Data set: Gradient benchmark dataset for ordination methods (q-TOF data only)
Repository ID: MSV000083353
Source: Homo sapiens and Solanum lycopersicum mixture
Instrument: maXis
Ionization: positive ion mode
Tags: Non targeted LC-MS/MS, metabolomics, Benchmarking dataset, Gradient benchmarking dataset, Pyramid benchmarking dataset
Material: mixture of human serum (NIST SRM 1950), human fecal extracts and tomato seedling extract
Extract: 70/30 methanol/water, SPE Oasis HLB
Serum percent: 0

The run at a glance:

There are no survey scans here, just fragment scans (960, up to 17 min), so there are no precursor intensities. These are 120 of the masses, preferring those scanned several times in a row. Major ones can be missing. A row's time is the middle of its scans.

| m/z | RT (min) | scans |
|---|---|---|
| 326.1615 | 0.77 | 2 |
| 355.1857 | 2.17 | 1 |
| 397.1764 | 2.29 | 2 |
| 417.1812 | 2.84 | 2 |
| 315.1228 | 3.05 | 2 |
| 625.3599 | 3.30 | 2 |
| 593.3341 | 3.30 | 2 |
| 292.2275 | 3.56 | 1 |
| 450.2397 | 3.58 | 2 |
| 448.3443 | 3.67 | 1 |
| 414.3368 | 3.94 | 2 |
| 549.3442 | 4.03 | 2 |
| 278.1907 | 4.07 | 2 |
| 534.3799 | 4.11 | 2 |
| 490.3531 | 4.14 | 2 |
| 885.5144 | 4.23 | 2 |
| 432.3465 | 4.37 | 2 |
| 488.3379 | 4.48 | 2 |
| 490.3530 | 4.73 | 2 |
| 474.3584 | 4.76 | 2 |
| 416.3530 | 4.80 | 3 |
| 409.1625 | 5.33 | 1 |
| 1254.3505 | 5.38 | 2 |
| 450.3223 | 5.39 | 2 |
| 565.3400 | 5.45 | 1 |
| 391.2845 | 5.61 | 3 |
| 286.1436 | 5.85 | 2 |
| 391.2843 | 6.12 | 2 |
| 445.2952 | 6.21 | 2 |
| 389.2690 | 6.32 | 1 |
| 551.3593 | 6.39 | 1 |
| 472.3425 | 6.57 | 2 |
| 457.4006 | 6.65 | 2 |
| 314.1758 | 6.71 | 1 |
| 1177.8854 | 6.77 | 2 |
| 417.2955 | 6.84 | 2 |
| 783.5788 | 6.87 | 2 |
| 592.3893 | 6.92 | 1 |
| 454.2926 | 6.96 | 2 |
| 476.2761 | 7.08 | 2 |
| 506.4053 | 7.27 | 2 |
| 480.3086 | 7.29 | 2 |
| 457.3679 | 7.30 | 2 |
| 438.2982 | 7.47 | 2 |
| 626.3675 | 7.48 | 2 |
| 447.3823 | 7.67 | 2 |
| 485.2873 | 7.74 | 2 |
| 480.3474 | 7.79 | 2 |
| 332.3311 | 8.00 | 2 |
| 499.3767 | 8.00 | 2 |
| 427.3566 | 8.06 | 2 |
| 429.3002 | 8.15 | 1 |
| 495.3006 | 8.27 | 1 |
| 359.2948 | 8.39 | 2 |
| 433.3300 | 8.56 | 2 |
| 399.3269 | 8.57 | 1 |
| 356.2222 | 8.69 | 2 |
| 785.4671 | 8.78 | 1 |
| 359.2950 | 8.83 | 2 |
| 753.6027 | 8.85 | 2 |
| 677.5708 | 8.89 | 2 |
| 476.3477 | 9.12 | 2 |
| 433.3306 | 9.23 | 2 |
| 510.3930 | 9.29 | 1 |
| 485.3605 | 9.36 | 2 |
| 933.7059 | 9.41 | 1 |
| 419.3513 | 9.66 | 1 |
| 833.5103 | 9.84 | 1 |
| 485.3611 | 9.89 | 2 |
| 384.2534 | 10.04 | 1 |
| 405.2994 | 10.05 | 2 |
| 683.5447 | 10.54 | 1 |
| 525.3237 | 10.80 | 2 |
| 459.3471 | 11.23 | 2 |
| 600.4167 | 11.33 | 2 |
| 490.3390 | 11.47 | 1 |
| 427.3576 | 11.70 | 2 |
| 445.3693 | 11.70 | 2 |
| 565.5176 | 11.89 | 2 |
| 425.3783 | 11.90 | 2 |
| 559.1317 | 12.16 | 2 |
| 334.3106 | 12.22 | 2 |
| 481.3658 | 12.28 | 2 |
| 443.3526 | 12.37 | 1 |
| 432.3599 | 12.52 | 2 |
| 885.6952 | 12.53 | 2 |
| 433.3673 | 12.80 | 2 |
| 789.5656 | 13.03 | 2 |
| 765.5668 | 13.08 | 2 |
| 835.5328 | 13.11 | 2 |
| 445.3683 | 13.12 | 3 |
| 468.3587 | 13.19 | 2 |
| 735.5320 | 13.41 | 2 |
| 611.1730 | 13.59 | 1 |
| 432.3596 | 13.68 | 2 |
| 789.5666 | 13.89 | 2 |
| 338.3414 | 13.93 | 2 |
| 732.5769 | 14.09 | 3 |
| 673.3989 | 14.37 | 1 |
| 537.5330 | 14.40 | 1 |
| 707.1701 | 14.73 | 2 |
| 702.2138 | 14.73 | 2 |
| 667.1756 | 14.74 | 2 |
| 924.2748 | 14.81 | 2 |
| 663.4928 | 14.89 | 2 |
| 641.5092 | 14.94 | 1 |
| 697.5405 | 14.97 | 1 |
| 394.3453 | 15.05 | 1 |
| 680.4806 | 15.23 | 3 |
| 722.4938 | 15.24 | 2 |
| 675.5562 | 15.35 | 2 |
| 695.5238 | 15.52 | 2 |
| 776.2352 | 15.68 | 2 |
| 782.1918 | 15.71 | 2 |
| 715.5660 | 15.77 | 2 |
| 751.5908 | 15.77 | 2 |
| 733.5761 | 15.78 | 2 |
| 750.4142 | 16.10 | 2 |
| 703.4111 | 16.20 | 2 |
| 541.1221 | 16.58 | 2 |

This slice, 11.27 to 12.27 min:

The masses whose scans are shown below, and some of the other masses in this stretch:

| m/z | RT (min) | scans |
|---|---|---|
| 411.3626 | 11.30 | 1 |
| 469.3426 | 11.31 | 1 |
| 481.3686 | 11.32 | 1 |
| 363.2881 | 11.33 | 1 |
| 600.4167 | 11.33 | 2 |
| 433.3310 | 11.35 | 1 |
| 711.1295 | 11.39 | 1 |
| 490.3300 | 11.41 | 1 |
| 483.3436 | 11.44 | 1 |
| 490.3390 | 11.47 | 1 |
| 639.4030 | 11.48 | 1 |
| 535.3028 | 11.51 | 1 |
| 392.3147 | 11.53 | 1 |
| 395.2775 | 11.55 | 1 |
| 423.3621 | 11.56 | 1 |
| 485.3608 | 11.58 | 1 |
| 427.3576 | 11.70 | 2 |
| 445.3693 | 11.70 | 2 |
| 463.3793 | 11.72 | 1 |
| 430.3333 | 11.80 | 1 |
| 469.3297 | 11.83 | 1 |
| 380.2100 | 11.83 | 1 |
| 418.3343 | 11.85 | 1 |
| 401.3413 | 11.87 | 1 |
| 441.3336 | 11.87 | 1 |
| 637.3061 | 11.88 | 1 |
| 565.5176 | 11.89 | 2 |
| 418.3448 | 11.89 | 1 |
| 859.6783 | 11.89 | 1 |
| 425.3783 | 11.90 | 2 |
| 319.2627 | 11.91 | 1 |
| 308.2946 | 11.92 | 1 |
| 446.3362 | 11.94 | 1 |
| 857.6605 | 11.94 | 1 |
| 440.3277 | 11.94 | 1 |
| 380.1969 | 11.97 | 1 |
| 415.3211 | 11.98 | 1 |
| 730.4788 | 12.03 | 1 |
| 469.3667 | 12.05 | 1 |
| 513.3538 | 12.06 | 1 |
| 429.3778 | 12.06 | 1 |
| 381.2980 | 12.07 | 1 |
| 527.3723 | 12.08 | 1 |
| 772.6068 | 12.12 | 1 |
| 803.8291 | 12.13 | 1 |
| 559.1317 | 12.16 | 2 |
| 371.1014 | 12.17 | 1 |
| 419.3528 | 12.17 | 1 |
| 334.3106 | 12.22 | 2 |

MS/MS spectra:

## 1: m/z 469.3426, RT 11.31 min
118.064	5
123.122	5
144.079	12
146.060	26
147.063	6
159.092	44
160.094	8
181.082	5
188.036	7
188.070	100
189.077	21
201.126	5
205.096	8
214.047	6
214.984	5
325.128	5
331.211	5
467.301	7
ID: C29H45N2O3+; most likely C29H44N2O3 as [M+H]+. No structure assigned. Confidence 0.95. Likely class: Carboxylic acids and derivatives.
Peak assignments:
118.064: C8H8N+
144.079: C10H10N+
146.060: C9H8NO+
159.092: C10H11N2+
188.070: C11H10NO2+
189.077: C11H11NO2+•
201.126: C14H17O+
205.096: C11H13N2O2+

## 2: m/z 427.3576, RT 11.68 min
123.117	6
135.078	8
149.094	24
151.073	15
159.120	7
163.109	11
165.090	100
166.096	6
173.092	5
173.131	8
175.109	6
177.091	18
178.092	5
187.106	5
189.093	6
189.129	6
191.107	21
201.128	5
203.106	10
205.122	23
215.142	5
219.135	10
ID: Tentative composition C29H47O2+. This ion alone may not settle the call. Confidence 0.83.
Peak assignments:
123.117: C9H15+
165.090: C10H13O2+
173.131: C13H17+
177.091: C11H13O2+
203.106: C13H15O2+
205.122: C13H17O2+
215.142: C15H19O+

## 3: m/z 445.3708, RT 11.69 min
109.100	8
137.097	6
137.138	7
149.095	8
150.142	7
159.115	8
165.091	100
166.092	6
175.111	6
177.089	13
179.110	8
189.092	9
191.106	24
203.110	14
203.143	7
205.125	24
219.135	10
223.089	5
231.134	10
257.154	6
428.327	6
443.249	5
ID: Formula candidates: C26H53O3S+ 0.29. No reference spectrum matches.

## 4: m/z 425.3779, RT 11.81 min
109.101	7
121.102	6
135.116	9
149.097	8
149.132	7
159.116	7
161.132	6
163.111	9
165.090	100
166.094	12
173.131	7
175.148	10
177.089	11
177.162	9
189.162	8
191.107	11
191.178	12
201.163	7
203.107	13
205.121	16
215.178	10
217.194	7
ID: Tentative composition C30H49O+. A better scan would help confirm this. Much of the strong signal is not assigned to this ion.

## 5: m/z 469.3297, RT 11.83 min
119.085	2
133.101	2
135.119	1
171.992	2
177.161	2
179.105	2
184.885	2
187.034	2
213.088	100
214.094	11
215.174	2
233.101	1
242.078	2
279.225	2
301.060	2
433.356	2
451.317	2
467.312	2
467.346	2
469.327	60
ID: Tentative composition C28H46NaO4+. This ion alone may not settle the call. Confidence 0.87.
Peak assignments:
213.088: C12H14NaO2+
469.327: C28H46NaO4+ precursor

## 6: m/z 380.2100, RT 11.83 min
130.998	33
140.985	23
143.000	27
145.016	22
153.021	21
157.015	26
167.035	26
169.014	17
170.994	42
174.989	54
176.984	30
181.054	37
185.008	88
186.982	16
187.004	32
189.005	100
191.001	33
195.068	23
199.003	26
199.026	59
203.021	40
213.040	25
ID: Likely metal adduct ion. Confidence 0.60.

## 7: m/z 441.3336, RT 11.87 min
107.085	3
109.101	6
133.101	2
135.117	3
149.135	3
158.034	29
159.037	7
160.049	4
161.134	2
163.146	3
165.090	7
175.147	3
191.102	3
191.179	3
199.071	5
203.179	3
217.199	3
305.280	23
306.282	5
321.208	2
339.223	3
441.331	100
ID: Tentative composition C27H46NaO3+. A better scan would help confirm this. Confidence 0.71.
Peak assignments:
107.085: C8H11+
109.101: C8H13+
133.101: C10H13+
135.117: C10H15+
158.034: C8H7NaO2+•
160.049: C8H9NaO2+•
165.090: C10H13O2+
175.147: C13H19+
191.179: C14H23+
203.179: C15H23+
305.280: C19H38NaO+ loss of C8H8O2
441.331: C27H46NaO3+ precursor
Candidates for C27H46O3 [M+Na]+, with the chance of each:
cholest-5-ene-3beta,7alpha,26-triol, CC(CO)CCCC(C)C1CCC2C3C(O)C=C4CC(O)CCC4(C)C3CCC12C 8%
20,22-dihydroxycholesterol, CC(C)CCC(O)C(C)(O)C1CCC2C3CC=C4CC(O)CCC4(C)C3CCC21C 4%
7alpha,25-dihydroxycholesterol, CC(CCCC(C)(C)O)C1CCC2C3C(O)C=C4CC(O)CCC4(C)C3CCC12C 4%
CC(C)CCCC(C)C1CCC2C3C=CC4(OO)CC(O)CCC4(C)C3CCC12C 3%
something else 81%

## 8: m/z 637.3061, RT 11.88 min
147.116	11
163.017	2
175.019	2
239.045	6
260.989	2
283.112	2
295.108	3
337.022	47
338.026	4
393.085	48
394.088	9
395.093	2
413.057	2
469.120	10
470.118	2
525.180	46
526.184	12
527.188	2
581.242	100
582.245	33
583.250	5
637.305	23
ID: Tentative composition C33H51O8P2+. Confidence 0.58.
Peak assignments:
147.116: C11H15+
239.045: C11H12O4P+
337.022: C11H15O8P2+
393.085: C15H23O8P2+
525.180: C25H35O8P2+ loss of C8H16
581.242: C29H43O8P2+ loss of C4H8
637.305: C33H51O8P2+ precursor
Candidates for C33H50O8P2 [M+H]+, with the chance of each:
CC(C)(C)c1ccc(OP2(=O)OCC3(CO2)COP(=O)(Oc2ccc(C(C)(C)C)cc2C(C)(C)C)OC3)c(C(C)(C)C)c1 40%
something else 60%

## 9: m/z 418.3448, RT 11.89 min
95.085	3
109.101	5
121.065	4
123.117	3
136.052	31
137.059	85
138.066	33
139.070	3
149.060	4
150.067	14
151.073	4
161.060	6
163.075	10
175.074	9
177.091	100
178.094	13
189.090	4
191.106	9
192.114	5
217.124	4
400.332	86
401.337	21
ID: Losses from the precursor: H2O to 400.332. Formula candidates: C23H49NO3P+ 0.17; C25H44N3O2+ 0.09. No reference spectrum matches.

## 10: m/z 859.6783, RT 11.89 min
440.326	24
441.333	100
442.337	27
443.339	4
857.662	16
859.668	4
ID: Tentative composition C54H92NaO6+. Confidence 0.88. Likely class: Steroids and steroid derivatives.
Peak assignments:
441.333: C27H46NaO3+

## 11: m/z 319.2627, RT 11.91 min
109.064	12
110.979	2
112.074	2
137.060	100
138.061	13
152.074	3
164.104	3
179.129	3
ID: C21H35O2+; most likely C21H34O2 as [M+H]+. No structure assigned. Confidence 0.78.
Peak assignments:
109.064: C7H9O+
137.060: C8H9O2+ loss of C13H26
Candidates for C21H34O2 [M+H]+, with the chance of each:
CCCCCCCCCCCCCCC1=CC(=O)C(C)=CC1=O (in silico) 12%
CCCCCCCCCCCCCCC1=CC(=O)C=C(C)C1=O (in silico) 3%
something else 85%

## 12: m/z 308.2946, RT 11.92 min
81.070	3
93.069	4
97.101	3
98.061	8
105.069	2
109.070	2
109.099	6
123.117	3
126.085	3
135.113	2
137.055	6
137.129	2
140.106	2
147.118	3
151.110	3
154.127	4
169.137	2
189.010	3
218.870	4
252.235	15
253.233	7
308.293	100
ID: Tentative composition C20H38NO+.

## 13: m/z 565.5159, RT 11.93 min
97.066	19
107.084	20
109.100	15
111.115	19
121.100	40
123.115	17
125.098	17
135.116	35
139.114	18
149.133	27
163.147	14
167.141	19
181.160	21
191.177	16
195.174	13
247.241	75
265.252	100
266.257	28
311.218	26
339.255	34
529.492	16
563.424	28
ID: Losses from the precursor: 2 H2O to 529.492. Fragments with one fitting formula: 163.147 C12H19+, 121.100 C9H13+. No confident formula. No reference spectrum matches.

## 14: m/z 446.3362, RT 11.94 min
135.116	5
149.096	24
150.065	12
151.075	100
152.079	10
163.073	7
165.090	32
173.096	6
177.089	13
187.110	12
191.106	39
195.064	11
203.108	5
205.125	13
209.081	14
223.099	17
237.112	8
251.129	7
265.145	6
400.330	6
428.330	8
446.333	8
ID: Fragments with one fitting formula: 149.096 C10H13O+, 135.116 C10H15+. No confident formula. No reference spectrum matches.

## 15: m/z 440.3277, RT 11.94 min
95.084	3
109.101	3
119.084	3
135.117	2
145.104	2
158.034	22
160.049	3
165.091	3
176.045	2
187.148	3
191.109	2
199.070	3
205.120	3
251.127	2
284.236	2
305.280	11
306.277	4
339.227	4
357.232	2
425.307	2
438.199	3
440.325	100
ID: Fragments with one fitting formula: 165.091 C10H13O2+, 109.101 C8H13+. No confident formula. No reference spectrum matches.

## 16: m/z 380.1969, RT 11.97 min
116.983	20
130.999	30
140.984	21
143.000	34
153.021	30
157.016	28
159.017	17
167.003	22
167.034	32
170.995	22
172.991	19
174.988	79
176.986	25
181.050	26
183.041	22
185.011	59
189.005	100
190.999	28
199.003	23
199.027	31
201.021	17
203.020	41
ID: Likely metal adduct ion. Confidence 0.68.

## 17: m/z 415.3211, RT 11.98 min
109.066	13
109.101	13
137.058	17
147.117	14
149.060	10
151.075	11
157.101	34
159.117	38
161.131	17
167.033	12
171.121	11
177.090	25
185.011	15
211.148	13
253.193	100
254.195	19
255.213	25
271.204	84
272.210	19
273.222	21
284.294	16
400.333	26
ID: C27H43O3+; most likely C27H42O3 as [M+H]+. No structure assigned.

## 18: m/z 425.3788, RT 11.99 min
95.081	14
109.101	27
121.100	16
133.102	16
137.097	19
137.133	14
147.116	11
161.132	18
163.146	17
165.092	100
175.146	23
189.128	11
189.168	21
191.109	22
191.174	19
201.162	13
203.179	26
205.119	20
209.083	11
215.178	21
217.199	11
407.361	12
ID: The ion is C30H49O+. Much of the strong signal is not assigned to this ion.

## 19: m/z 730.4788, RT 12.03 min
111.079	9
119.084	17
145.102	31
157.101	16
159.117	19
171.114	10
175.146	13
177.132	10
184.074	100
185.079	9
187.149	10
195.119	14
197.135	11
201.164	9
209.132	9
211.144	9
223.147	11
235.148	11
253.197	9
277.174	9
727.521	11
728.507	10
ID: Fragments with one fitting formula: 159.117 C12H15+, 157.101 C12H13+. No confident formula. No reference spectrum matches.

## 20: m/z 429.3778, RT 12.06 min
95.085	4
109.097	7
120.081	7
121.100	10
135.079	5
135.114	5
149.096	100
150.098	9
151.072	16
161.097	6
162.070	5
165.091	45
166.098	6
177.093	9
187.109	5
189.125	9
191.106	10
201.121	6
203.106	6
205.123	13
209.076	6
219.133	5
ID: Fragments with one fitting formula: 149.096 C10H13O+, 120.081 C8H10N+. No confident formula. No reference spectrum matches.

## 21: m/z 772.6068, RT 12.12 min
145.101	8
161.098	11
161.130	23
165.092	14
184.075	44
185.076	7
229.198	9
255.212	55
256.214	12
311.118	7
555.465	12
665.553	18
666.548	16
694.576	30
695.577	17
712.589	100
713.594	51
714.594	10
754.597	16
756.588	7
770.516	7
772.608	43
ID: Fragments with one fitting formula: 145.101 C11H13+. No confident formula. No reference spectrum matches.

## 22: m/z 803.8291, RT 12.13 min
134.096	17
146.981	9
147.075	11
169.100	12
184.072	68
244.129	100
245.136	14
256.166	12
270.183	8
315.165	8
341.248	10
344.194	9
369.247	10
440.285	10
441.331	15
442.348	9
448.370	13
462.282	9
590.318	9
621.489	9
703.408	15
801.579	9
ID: Fragments with one fitting formula: 147.075 C5H11N2O3+, 134.096 C9H12N+. No confident formula. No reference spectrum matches.

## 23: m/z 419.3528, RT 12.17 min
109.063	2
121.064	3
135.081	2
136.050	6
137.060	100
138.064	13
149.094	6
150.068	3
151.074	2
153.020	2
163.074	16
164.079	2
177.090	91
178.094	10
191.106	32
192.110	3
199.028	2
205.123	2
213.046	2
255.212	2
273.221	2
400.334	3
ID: Formula candidates: C27H47O3+ 0.79. Under C27H47O3+: fragments: 191.106 C12H15O2+, 177.090 C11H13O2+, 163.074 C10H11O2+, 137.060 C8H9O2+. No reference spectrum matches.

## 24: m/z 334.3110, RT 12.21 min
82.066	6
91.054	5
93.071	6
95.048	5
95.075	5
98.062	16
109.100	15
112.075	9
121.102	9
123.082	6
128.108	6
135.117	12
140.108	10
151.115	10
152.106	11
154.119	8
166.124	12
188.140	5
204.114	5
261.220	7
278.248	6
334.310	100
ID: Tentative composition C22H40NO+.

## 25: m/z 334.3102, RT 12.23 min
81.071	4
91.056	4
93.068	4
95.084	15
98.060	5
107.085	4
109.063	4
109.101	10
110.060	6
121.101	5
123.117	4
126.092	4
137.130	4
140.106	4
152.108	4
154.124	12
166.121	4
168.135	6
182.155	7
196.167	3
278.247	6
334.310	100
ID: Tentative composition C22H40NO+.

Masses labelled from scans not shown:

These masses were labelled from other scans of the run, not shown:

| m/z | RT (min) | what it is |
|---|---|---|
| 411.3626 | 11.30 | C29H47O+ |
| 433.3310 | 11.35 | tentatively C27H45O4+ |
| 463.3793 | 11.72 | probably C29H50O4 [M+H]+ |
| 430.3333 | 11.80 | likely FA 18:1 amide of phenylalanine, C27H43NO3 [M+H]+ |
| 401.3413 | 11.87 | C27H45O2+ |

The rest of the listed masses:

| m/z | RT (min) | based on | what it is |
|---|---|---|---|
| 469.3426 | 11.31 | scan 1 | probably C29H44N2O3 [M+H]+ |
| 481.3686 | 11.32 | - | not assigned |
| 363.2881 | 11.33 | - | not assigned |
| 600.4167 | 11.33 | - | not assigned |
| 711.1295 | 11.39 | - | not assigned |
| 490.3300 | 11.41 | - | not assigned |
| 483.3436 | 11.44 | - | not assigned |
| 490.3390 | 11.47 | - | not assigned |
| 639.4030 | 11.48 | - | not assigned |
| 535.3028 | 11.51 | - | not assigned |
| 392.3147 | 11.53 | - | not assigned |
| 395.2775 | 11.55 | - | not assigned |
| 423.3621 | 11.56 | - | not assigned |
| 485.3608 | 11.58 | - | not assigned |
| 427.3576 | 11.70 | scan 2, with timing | probably [M+H-2H2O]+ of the molecule that gives 463.3793 (C29H50O4) |
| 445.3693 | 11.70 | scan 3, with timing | probably [M+H-H2O]+ of the molecule that gives 463.3793 (C29H50O4) |
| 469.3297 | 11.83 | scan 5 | tentatively C28H46NaO4+ |
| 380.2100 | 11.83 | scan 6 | probably a metal adduct ion |
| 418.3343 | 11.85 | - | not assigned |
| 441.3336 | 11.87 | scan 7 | tentatively C27H46NaO3+ |
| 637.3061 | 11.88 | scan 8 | tentatively C33H51O8P2+ |
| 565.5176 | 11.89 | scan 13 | not assigned |
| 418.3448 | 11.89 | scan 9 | not assigned |
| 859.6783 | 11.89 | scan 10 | tentatively C54H92NaO6+ |
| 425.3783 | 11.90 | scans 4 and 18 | tentatively C30H49O+ (the spectrum may be mixed) |
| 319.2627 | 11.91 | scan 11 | probably C21H34O2 [M+H]+ |
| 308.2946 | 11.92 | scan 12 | tentatively C20H38NO+ |
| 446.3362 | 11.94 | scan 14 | not assigned |
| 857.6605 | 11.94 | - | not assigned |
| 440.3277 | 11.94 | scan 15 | not assigned |
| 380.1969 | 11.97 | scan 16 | probably a metal adduct ion |
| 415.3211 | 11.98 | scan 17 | probably C27H42O3 [M+H]+ |
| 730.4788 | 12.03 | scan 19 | not assigned |
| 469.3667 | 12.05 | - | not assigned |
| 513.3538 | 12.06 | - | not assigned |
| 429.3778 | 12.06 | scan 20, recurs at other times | not assigned (perhaps background, or a peak's tail) |
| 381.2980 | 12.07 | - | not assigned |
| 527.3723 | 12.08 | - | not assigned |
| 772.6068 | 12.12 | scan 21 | not assigned |
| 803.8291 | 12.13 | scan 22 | not assigned |
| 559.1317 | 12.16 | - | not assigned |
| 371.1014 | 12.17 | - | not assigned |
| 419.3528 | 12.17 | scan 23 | not assigned |
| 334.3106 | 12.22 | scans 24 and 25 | tentatively C22H40NO+ |

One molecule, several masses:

- At 11.72 min, 3 masses probably come from one molecule, C29H50O4: 463.3793 [M+H]+, 445.3693 [M+H-H2O]+ and 427.3576 [M+H-2H2O]+.